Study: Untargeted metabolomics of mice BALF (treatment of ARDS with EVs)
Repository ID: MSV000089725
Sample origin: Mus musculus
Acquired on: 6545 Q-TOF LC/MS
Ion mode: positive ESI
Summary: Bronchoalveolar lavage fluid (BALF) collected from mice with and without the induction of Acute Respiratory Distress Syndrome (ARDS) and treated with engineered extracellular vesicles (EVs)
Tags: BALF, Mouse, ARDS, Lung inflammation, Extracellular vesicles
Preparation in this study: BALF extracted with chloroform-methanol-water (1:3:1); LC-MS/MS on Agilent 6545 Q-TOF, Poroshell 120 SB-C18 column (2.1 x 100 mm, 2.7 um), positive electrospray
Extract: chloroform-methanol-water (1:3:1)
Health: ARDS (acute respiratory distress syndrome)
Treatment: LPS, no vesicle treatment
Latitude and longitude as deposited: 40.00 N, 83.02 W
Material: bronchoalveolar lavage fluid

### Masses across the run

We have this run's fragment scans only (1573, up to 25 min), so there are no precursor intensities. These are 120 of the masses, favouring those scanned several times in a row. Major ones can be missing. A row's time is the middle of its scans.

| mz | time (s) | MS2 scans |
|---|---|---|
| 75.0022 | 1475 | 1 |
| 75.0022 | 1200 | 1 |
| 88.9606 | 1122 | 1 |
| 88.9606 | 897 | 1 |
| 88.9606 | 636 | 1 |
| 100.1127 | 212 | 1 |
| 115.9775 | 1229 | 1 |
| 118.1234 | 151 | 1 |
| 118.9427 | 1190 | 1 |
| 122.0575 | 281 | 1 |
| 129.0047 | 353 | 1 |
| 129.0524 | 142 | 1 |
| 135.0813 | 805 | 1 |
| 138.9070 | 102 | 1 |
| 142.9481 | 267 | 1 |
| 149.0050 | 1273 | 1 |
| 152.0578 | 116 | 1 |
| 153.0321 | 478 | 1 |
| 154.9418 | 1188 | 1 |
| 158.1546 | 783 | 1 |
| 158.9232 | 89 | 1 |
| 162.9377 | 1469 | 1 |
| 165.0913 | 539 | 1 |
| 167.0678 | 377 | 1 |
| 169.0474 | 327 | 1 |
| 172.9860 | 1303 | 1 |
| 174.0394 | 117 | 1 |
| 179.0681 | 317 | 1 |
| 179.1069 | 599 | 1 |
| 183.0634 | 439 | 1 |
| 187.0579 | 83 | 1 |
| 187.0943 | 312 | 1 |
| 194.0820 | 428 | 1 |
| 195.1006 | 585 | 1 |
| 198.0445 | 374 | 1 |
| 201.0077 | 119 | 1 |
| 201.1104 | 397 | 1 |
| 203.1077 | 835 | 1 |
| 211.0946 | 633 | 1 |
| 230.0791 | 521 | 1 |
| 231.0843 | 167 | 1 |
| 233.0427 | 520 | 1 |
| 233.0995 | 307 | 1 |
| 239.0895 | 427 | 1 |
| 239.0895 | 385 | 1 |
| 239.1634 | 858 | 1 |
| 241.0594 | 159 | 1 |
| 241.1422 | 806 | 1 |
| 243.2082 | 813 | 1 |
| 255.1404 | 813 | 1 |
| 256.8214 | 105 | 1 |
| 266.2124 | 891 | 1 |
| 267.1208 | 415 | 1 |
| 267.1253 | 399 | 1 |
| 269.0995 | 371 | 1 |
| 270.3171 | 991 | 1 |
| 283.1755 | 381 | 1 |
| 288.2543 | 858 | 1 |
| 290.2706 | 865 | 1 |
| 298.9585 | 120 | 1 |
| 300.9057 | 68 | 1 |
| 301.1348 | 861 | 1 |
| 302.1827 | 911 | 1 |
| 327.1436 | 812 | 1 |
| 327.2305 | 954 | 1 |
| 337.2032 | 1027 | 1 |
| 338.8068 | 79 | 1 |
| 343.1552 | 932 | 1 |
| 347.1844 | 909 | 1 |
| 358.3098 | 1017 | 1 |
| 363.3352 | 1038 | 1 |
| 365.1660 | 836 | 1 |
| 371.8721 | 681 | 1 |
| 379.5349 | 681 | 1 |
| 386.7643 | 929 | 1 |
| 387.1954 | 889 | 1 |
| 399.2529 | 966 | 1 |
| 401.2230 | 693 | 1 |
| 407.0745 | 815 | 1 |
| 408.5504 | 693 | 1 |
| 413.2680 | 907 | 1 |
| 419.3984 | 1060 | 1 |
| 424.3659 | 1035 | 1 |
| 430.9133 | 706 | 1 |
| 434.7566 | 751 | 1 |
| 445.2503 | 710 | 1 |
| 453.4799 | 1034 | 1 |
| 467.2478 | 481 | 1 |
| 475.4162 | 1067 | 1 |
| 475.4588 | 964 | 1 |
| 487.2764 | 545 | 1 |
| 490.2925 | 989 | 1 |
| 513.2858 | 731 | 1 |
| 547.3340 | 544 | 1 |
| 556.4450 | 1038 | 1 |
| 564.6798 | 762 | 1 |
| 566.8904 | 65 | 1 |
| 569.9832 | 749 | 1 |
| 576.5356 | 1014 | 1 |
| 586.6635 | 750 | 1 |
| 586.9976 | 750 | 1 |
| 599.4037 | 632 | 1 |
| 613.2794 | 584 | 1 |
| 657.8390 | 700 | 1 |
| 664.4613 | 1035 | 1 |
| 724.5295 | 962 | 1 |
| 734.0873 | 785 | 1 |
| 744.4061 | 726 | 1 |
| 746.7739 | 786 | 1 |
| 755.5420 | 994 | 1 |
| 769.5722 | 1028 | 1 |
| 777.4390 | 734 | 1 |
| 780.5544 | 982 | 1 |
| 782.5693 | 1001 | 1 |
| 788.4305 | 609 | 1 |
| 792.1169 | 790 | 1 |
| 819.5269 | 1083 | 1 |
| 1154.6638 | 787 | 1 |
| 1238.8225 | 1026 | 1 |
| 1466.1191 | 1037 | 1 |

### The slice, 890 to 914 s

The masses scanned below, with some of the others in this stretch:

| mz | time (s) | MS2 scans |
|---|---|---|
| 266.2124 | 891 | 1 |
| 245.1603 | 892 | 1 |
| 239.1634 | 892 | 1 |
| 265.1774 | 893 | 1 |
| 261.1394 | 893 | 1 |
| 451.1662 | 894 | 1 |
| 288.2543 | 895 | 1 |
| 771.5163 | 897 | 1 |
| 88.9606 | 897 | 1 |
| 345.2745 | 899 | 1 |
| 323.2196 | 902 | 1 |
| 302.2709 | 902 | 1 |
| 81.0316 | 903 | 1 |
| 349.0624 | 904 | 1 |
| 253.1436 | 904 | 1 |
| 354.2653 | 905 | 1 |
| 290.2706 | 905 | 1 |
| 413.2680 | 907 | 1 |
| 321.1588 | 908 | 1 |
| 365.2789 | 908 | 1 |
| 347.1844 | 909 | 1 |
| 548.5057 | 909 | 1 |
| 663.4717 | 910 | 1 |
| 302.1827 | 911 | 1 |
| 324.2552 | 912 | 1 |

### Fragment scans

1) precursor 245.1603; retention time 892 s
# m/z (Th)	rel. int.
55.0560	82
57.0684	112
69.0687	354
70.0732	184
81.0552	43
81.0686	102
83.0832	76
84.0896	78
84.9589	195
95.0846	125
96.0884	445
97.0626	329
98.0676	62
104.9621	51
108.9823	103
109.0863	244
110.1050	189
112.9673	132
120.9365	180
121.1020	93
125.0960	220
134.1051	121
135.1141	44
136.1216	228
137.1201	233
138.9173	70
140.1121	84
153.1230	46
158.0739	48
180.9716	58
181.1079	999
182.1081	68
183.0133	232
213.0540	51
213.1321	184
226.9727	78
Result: Formula: undetermined. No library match.

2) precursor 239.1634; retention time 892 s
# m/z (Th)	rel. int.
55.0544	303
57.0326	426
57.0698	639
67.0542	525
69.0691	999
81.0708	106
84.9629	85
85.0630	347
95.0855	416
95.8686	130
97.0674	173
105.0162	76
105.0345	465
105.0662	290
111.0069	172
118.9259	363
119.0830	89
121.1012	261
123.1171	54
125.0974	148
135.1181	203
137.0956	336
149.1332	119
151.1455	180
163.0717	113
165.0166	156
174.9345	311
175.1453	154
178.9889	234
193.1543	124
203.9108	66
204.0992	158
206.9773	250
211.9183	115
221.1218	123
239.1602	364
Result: Ion formula probably C14H23O3+. The call may need more than this one scan.
Peaks: m/z 55.0544 C4H7+; m/z 57.0326 C3H5O+; m/z 57.0698 C4H9+; m/z 67.0542 C5H7+; m/z 69.0691 C5H9+; m/z 81.0708 C6H9+; m/z 95.0855 C7H11+; m/z 105.0345 C7H5O+; m/z 111.0069 C5H3O3+; m/z 121.1012 C9H13+; m/z 123.1171 C9H15+; m/z 125.0974 C8H13O+; m/z 135.1181 C10H15+; m/z 137.0956 C9H13O+; m/z 149.1332 C11H17+ (C3H6O3 lost)

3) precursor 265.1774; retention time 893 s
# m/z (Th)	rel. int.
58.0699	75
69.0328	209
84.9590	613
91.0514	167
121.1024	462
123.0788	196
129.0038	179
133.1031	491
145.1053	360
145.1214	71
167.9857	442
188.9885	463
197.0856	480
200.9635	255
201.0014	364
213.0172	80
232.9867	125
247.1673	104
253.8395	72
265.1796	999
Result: Ion formula probably C14H26NaO3+. Another ion of the same compound would help confirm this. Much of the strong signal is not assigned to this ion.

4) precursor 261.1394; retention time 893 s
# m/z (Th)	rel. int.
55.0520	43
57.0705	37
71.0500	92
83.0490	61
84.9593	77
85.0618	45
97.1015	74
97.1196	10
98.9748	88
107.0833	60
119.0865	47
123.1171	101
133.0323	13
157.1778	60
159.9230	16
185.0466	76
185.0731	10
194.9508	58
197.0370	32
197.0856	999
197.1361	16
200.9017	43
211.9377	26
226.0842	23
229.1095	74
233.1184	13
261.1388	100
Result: Formula: undetermined. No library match.

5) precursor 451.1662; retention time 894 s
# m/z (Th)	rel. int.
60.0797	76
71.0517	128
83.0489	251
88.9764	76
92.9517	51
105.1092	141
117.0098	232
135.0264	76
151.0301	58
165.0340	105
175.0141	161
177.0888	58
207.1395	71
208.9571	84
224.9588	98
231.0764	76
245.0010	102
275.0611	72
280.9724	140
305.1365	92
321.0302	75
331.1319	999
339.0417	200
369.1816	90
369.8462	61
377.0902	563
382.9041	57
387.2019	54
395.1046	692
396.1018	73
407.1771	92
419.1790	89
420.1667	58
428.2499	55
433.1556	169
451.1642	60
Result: Mass differences fit H2O to 433.1556, C4H8 to 395.1046. Formula: undetermined. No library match.

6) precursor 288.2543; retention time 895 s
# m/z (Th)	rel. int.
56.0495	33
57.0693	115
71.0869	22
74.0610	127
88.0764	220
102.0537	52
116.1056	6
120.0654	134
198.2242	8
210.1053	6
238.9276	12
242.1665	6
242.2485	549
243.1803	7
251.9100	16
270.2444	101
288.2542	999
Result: Ion C16H34NO3+, likely [M+H]+ of C16H33NO3; structure open. Likely class: Carboxylic acids and derivatives.
Ranked candidates for C16H33NO3 [M+H]+: 2-[dodecyl(2-hydroxyethyl)amino]acetic acid, CCCCCCCCCCCCN(CCO)CC(=O)O 0.25; other 0.75
Peaks: m/z 56.0495 C3H6N+; m/z 57.0693 C4H9+; m/z 74.0610 C3H8NO+; m/z 88.0764 C4H10NO+; m/z 120.0654 C4H10NO3+; m/z 242.2485 C15H32NO+ (CH2O2 lost); m/z 270.2444 C16H32NO2+ (H2O lost); m/z 288.2542 C16H34NO3+ precursor

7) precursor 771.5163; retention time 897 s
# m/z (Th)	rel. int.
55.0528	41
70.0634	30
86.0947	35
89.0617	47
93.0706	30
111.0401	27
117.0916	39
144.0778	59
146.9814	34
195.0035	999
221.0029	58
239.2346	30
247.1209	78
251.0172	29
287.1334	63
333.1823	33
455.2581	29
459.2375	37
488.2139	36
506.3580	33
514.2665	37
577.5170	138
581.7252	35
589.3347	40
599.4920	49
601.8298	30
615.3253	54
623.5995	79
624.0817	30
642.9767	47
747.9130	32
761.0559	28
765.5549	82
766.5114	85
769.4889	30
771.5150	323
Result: Ion formula probably C40H77NaO10P+.
Peaks: m/z 195.0035 C3H9NaO6P+; m/z 615.3253 C29H53NaO10P+; m/z 771.5150 C40H77NaO10P+ precursor

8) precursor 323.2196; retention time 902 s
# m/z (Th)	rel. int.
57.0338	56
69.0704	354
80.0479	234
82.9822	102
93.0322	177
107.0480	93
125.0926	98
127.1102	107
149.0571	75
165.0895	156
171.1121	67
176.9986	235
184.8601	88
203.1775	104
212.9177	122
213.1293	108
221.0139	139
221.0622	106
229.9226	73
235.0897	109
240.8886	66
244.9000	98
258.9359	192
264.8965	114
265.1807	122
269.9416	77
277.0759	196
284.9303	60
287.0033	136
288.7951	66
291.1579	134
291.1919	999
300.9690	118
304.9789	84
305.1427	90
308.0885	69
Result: Mass differences fit CH4O to 291.1919. Formula: undetermined. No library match.

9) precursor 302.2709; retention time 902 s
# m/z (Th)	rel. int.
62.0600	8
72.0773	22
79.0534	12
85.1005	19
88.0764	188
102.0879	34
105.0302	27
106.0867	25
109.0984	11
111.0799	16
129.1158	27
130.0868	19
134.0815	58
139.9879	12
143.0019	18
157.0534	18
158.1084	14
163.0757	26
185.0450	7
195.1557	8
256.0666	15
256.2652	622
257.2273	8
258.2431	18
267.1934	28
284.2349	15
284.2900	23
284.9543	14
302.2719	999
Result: Ion C17H36NO3+, likely [M+H]+ of C17H35NO3; structure open. Likely class: Carboxylic acids and derivatives.
Peaks: m/z 88.0764 C4H10NO+; m/z 106.0867 C4H12NO2+; m/z 134.0815 C5H12NO3+; m/z 256.2652 C16H34NO+ (CH2O2 lost); m/z 302.2719 C17H36NO3+ precursor

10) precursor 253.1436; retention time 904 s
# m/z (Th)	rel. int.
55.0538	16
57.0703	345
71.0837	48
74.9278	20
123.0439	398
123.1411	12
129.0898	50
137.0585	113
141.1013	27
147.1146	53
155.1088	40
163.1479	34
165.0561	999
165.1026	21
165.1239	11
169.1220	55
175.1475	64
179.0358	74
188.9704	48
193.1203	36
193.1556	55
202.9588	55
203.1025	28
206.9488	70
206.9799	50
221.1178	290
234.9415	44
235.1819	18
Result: Ion C14H21O4+, likely [M+H]+ of C14H20O4; structure open.
Peaks: m/z 57.0703 C4H9+; m/z 123.0439 C7H7O2+; m/z 165.0561 C9H9O3+ (C5H12O lost); m/z 169.1220 C10H17O2+ (C4H4O2 lost); m/z 175.1475 C13H19+ (CH2O4 lost); m/z 221.1178 C13H17O3+ (CH4O lost)

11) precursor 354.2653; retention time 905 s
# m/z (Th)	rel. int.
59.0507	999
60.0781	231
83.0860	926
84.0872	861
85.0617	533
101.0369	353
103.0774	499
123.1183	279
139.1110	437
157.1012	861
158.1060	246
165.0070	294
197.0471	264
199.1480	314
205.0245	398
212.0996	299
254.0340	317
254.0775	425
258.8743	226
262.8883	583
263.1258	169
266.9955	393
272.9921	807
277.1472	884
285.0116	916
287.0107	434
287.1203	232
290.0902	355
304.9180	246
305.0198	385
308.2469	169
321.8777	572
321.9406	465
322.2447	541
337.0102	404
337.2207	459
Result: Ion formula C20H36NO4+; adduct and structure open. Much of the strong signal is not assigned to this ion.

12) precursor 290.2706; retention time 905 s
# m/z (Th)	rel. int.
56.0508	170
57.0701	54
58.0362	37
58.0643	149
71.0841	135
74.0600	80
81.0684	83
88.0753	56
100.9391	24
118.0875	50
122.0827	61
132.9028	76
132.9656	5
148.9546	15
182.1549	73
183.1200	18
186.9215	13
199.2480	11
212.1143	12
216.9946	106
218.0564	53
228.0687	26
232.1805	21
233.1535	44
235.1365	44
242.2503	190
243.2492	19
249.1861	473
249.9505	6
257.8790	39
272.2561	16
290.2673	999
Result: Ion formula probably C16H36NO3+.

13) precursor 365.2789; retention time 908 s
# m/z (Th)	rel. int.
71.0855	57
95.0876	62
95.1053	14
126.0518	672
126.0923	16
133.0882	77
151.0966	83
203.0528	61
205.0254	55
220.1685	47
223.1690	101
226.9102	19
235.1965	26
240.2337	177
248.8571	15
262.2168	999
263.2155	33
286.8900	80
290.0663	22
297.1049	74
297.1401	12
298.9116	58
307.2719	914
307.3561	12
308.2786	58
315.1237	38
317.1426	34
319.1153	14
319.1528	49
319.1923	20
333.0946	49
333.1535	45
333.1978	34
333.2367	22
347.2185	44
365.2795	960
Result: [M+Na]+ of C19H38N2O3; probably Lauramidopropyl betaine, CCCCCCCCCCCC(=O)NCCC[N+](C)(C)CC(=O)[O-] or a near isomer. Likely class: Carboxylic acids and derivatives.
Peaks: m/z 71.0855 C5H11+; m/z 126.0518 C4H9NNaO2+; m/z 220.1685 C12H23NNaO+; m/z 240.2337 C15H30NO+; m/z 262.2168 C17H28NO+; m/z 307.2719 C17H36N2NaO+ (C2H2O2 lost); m/z 365.2795 C19H38N2NaO3+ precursor

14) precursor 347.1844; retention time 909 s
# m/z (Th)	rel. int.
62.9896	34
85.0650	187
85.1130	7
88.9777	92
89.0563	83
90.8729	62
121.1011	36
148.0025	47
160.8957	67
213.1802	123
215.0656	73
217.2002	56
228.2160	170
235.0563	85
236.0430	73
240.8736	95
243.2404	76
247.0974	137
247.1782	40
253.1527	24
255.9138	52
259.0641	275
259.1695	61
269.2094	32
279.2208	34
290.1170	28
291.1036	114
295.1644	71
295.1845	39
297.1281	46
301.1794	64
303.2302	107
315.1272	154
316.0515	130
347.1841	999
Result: Mass differences fit CH2O2 to 301.1794. Formula: undetermined. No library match.

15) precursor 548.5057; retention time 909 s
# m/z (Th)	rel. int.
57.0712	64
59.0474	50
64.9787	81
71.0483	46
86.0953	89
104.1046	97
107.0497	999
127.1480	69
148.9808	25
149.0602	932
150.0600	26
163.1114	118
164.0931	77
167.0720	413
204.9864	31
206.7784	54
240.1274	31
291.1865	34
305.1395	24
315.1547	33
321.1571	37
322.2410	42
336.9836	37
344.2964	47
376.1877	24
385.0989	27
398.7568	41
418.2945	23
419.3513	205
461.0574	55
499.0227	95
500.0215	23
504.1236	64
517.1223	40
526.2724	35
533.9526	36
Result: [M+NH4]+ of C35H62O3; probably Irganox 1076, CCCCCCCCCCCCCCCCCCOC(=O)CCc1cc(C(C)(C)C)c(O)c(C(C)(C)C)c1 or a near isomer. Likely class: Fatty Acyls.
Ranked candidates for C35H62O3 [M+NH4]+: Irganox 1076, CCCCCCCCCCCCCCCCCCOC(=O)CCc1cc(C(C)(C)C)c(O)c(C(C)(C)C)c1 0.30; octadecyl 3-(2,3-ditert-butyl-4-hydroxyphenyl)propanoate, CCCCCCCCCCCCCCCCCCOC(=O)CCc1ccc(O)c(C(C)(C)C)c1C(C)(C)C 0.07; CCCCCCCCCCCCCCC(CCC)OC(=O)CCc1cc(C(C)(C)C)c(O)c(C(C)(C)C)c1 0.04; octadecyl 3-(2,6-ditert-butyl-4-hydroxyphenyl)propanoate, CCCCCCCCCCCCCCCCCCOC(=O)CCc1c(C(C)(C)C)cc(O)cc1C(C)(C)C 0.03; CC(C)CCCCCCCCCCCCCCCOC(=O)CCc1cc(C(C)(C)C)c(O)c(C(C)(C)C)c1 0.03; other 0.53
Peaks: m/z 57.0712 C4H9+; m/z 71.0483 C4H7O+; m/z 107.0497 C7H7O+; m/z 127.1480 C9H19+; m/z 149.0602 C9H9O2+; m/z 163.1114 C11H15O+; m/z 419.3513 C27H47O3+

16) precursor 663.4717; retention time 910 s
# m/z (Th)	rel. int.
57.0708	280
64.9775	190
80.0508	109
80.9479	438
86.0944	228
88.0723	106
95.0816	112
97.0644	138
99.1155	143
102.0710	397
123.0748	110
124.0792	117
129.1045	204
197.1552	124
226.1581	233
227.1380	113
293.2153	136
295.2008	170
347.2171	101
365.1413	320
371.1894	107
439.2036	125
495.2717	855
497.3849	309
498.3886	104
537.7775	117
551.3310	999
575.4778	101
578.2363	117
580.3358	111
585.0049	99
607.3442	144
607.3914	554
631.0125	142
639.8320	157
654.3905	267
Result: Formula: undetermined. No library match.

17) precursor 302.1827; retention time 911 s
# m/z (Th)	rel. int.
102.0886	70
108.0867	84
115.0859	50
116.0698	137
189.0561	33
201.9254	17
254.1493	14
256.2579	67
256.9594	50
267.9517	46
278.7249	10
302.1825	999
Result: Formula: undetermined. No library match.

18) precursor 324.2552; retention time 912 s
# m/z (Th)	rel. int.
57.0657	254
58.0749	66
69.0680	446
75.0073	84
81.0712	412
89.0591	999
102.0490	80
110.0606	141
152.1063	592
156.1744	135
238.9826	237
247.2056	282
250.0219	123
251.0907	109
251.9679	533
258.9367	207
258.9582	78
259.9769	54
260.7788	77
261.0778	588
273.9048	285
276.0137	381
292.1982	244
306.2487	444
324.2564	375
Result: Ion formula probably C19H34NO3+.

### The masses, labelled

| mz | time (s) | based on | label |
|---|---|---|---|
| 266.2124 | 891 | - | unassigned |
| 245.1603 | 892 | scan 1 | unassigned |
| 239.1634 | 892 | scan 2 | tentatively C14H23O3+ |
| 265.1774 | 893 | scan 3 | tentatively C14H26NaO3+ (the spectrum may be mixed) |
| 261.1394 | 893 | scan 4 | unassigned |
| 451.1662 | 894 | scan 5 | unassigned |
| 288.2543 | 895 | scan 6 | probably C16H33NO3 [M+H]+ |
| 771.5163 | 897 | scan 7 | tentatively C40H77NaO10P+ |
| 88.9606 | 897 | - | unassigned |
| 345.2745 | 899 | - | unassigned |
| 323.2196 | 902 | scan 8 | unassigned |
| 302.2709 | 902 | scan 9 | probably C17H35NO3 [M+H]+ |
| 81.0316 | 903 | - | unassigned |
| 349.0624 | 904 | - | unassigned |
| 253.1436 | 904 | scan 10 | probably C14H20O4 [M+H]+ |
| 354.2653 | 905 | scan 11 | probably C20H36NO4+ (the spectrum may be mixed) |
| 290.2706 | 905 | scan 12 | tentatively C16H36NO3+ |
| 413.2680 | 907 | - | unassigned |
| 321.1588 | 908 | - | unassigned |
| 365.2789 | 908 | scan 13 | likely Lauramidopropyl betaine or an isomer, C19H38N2O3 [M+Na]+, usually a lab contaminant |
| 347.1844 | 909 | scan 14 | unassigned |
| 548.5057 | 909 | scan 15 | likely Irganox 1076 or an isomer, C35H62O3 [M+NH4]+, usually a lab contaminant |
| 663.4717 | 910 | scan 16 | unassigned |
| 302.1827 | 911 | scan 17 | unassigned |
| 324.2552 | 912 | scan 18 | tentatively C19H34NO3+ |